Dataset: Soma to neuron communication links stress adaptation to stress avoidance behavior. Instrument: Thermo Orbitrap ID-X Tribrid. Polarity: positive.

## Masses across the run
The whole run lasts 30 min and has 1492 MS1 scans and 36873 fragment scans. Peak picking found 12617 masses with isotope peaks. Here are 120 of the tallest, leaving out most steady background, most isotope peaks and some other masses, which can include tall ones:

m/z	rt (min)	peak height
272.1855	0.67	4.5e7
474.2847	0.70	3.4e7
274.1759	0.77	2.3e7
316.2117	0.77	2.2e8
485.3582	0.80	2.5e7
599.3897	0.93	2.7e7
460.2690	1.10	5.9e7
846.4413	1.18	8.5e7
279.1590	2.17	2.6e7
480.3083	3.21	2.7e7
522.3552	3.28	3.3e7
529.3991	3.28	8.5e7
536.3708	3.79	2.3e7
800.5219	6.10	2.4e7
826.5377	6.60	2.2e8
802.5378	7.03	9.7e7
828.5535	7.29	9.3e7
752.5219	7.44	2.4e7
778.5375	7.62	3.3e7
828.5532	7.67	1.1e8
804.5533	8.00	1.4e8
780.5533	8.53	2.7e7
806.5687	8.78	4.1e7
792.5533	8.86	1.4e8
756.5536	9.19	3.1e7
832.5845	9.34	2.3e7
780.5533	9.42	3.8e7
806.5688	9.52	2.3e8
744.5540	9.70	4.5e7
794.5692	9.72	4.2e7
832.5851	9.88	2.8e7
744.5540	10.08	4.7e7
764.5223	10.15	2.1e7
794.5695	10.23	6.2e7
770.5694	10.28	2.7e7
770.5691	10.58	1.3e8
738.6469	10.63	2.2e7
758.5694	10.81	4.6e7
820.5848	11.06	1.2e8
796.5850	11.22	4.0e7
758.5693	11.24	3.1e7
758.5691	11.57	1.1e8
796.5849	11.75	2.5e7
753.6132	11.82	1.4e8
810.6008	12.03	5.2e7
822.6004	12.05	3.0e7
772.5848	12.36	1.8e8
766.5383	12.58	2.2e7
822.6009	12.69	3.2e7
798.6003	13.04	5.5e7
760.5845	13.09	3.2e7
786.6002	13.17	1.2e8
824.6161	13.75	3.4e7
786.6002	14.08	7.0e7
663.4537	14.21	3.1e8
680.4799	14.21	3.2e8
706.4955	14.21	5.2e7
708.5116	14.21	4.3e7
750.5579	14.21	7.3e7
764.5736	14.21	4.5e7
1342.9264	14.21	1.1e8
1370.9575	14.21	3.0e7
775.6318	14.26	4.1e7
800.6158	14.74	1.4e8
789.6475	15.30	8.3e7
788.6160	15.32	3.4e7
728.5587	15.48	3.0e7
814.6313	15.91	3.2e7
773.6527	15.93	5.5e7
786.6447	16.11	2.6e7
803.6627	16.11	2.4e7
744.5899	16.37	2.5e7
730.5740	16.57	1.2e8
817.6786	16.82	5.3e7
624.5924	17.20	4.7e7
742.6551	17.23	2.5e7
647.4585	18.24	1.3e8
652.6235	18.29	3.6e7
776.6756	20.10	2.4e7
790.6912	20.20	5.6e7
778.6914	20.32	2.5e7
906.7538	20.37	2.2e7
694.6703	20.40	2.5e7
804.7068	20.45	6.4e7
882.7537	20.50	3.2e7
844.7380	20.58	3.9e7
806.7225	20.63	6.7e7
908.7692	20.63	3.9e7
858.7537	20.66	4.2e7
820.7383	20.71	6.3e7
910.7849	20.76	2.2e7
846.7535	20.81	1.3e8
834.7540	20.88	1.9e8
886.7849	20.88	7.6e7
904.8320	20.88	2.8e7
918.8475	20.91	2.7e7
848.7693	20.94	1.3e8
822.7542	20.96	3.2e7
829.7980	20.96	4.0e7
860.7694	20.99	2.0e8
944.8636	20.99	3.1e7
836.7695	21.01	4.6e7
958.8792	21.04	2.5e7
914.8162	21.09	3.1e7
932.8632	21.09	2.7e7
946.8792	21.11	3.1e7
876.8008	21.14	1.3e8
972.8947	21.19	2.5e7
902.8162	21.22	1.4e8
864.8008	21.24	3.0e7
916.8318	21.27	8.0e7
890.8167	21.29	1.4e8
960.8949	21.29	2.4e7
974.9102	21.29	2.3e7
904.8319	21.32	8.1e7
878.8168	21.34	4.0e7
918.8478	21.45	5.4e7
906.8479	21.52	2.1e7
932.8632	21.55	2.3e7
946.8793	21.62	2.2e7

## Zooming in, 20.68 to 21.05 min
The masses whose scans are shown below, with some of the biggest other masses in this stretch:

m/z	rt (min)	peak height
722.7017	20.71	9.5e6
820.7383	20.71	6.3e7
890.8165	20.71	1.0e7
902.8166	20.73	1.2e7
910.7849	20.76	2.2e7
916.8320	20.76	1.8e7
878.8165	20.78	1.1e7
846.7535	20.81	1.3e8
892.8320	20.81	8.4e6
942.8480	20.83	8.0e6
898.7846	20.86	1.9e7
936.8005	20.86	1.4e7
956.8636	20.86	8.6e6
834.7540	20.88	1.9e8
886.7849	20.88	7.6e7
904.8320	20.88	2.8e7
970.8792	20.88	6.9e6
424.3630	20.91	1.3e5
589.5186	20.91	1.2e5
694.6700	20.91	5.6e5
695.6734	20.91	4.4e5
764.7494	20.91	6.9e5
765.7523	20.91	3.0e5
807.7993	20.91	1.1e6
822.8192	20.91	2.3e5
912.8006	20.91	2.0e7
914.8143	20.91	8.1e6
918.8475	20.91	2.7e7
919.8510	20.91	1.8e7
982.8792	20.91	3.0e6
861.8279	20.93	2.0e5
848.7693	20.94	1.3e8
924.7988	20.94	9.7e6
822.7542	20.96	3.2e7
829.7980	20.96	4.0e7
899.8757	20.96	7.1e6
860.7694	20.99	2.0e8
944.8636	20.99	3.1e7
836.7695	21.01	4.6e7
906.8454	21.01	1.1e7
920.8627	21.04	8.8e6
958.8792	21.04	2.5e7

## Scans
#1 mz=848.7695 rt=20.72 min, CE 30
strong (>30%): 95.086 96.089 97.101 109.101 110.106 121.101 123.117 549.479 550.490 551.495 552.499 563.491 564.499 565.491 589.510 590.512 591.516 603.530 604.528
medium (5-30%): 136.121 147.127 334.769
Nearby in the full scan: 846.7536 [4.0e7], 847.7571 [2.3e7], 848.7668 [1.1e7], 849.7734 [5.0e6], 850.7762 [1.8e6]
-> Ion formula C53H102NO6+; adduct and structure open. Estimated probability 0.98.
Peak formulas, by exact mass:
  95.086: C7H11+
  97.101: C7H13+
  109.101: C8H13+
  121.101: C9H13+
  123.117: C9H15+
  552.499: C34H66NO4+
  563.491: C35H65NO4+•
  564.499: C35H66NO4+
  590.512: C37H68NO4+
  604.528: C38H70NO4+

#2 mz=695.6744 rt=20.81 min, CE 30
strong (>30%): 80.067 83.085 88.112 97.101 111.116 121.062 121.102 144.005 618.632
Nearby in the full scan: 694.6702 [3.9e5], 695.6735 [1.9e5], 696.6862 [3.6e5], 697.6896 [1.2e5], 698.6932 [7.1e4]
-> Tentative composition C44H88NO4+. The selected precursor is its M+1 isotope peak.

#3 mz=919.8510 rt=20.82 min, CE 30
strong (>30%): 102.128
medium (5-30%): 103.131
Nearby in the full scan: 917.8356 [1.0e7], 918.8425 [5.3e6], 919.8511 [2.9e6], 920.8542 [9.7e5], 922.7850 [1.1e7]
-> Ion formula C58H112NO6+; adduct and structure open. The selected precursor is its M+1 isotope peak. Estimated probability 0.91.

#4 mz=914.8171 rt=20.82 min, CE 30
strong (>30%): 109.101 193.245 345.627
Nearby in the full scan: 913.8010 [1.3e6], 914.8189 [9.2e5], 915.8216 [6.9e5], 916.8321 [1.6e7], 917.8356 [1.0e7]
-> Ion formula C58H108NO6+; adduct and structure open. This scan alone may not settle the call. Much of the strong signal is not assigned to this ion.

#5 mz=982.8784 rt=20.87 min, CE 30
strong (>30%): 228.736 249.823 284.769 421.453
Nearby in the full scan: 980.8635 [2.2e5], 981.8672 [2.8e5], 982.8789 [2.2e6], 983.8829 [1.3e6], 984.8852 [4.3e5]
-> Tentative composition C63H116NO6+. This scan alone may not settle the call. Much of the strong signal is not assigned to this ion.

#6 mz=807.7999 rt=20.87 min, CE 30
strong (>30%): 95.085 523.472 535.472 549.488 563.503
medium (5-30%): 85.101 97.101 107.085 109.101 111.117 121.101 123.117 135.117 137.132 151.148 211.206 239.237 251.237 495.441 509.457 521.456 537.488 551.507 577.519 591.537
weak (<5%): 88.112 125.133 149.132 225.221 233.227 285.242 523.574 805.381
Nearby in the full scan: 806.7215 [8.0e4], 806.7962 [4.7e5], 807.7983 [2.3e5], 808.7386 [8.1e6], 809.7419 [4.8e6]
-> Low-mass fragments fit 137.132 C10H17+, 123.117 C9H15+, 121.101 C9H13+, 111.117 C8H15+, 109.101 C8H13+, 107.085 C8H11+, 97.101 C7H13+, 95.085 C7H11+, 85.101 C6H13+.

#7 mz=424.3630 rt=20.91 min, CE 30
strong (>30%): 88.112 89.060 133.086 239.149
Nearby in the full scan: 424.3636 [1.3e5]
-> Ion formula C22H50NO6+; adduct and structure open. Estimated probability 0.98. Class: Organooxygen compounds.
Peak formulas, by exact mass:
  239.149: C10H23O6+

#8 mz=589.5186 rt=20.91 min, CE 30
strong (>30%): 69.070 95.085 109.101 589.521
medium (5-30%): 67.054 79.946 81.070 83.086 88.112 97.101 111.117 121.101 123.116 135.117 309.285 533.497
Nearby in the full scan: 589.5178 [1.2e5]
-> C38H69O4+; most likely C38H70O5 as [M+H-H2O]+. No structure assigned. Estimated probability 0.87.
Peak formulas, by exact mass:
  67.054: C5H7+
  69.070: C5H9+
  81.070: C6H9+
  83.086: C6H11+
  95.085: C7H11+
  97.101: C7H13+
  109.101: C8H13+
  111.117: C8H15+
  121.101: C9H13+
  123.116: C9H15+
  135.117: C10H15+
  589.521: C38H69O4+ precursor

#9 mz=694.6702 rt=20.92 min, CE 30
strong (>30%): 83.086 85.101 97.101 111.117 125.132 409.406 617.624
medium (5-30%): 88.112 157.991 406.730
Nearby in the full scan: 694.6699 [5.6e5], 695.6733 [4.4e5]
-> Ion formula C44H88NO4+; adduct and structure open. Estimated probability 0.98.
Peak formulas, by exact mass:
  83.086: C6H11+
  85.101: C6H13+
  97.101: C7H13+
  111.117: C8H15+
  125.132: C9H17+
  617.624: C42H81O2+ (C2H7NO2 lost)

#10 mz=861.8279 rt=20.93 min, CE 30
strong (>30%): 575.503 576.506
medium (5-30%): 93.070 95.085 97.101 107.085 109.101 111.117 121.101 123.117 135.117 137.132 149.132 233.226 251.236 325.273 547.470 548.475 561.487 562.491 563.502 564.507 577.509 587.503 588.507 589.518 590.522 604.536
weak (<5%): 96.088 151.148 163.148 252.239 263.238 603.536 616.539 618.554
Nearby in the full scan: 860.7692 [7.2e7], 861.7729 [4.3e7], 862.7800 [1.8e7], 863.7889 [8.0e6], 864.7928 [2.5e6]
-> Low-mass fragments fit 149.132 C11H17+, 137.132 C10H17+, 135.117 C10H15+, 123.117 C9H15+, 121.101 C9H13+, 111.117 C8H15+, 109.101 C8H13+, 107.085 C8H11+, 97.101 C7H13+, 95.085 C7H11+, 93.070 C7H9+. The spectrum may be mixed.

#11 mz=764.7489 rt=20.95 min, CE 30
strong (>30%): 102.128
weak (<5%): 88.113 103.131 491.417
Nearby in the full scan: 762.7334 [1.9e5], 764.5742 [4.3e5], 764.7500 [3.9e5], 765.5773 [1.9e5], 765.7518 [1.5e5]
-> Tentative composition C49H98NO4+. This scan alone may not settle the call. Estimated probability 0.70. The spectrum may be mixed.

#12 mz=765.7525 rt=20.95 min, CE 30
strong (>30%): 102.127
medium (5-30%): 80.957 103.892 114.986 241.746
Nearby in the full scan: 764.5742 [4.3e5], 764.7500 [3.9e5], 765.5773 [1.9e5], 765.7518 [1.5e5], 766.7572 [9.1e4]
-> Tentative composition C49H98NO4+. The selected precursor is its M+1 isotope peak. Estimated probability 0.67. The spectrum may be mixed.

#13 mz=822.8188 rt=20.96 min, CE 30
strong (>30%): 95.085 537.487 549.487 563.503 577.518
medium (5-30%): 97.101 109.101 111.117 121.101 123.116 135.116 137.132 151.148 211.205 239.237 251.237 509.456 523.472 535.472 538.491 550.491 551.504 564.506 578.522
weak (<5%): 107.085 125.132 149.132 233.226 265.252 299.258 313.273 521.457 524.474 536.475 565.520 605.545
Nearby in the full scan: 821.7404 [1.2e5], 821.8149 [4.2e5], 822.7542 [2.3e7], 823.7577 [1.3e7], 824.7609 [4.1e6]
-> Low-mass fragments fit 151.148 C11H19+, 137.132 C10H17+, 135.116 C10H15+, 123.116 C9H15+, 121.101 C9H13+, 111.117 C8H15+, 109.101 C8H13+, 97.101 C7H13+, 95.085 C7H11+. The spectrum may be mixed.

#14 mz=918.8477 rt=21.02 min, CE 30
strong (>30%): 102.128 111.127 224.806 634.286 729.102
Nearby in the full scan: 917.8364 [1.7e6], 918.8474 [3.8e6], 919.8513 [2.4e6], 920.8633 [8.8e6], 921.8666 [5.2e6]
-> Ion formula C58H112NO6+; adduct and structure open. Much of the strong signal is not assigned to this ion.

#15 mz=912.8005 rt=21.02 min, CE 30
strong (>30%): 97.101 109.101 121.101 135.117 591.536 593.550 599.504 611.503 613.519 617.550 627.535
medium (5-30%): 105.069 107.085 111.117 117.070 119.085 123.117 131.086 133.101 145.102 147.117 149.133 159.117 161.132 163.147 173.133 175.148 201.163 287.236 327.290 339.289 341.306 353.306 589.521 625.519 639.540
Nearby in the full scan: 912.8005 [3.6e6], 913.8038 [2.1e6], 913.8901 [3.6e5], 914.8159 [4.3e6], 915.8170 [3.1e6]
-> Ion formula C58H106NO6+; adduct and structure open. Estimated probability 0.99.
Peak formulas, by exact mass:
  97.101: C7H13+
  105.069: C8H9+
  107.085: C8H11+
  109.101: C8H13+
  111.117: C8H15+
  117.070: C9H9+
  119.085: C9H11+
  121.101: C9H13+
  123.117: C9H15+
  131.086: C10H11+
  133.101: C10H13+
  135.117: C10H15+
  145.102: C11H13+
  147.117: C11H15+
  149.133: C11H17+
  159.117: C12H15+
  161.132: C12H17+
  163.147: C12H19+
  173.133: C13H17+
  175.148: C13H19+
  201.163: C15H21+
  287.236: C20H31O+
  339.289: C21H39O3+
  591.536: C41H69NO+•
  593.550: C38H73O4+
  599.504: C39H67O4+
  611.503: C40H67O4+
  613.519: C40H69O4+
  617.550: C40H73O4+
  625.519: C41H69O4+
  627.535: C41H71O4+

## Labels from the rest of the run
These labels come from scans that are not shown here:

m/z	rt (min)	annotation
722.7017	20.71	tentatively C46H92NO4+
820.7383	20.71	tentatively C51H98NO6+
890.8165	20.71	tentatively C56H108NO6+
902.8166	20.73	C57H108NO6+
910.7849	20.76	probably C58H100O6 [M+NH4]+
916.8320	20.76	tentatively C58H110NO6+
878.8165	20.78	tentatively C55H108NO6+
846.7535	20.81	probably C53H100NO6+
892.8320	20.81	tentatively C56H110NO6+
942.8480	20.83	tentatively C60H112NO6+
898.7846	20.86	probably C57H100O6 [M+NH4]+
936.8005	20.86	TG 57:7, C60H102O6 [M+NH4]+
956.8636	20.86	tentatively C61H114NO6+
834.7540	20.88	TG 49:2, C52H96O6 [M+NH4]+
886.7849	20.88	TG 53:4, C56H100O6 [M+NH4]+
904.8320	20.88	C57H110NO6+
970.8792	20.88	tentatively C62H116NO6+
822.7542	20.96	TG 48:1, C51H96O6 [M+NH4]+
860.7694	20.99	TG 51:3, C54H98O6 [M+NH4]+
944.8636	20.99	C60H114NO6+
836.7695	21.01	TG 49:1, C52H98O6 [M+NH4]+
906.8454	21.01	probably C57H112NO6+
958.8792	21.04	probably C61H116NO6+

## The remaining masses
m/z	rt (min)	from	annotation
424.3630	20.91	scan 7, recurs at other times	C22H50NO6+ (perhaps background, or a peak's tail)
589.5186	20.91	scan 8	probably C38H70O5 [M+H-H2O]+
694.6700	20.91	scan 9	C44H88NO4+
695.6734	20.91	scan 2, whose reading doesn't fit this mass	unknown
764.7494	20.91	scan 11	tentatively C49H98NO4+ (the spectrum may be mixed)
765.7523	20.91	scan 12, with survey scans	probably an isotope peak of 764.7494
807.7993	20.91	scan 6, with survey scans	probably an isotope peak of 806.7960
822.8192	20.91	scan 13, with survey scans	probably an isotope peak of 820.8113
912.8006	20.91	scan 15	C58H106NO6+
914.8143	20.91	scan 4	probably C58H108NO6+ (the spectrum may be mixed)
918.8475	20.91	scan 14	probably C58H112NO6+ (the spectrum may be mixed)
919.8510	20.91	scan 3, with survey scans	probably an isotope peak of 918.8475
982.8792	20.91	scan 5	tentatively C63H116NO6+ (the spectrum may be mixed)
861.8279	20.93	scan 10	unknown
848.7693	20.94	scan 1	C53H102NO6+
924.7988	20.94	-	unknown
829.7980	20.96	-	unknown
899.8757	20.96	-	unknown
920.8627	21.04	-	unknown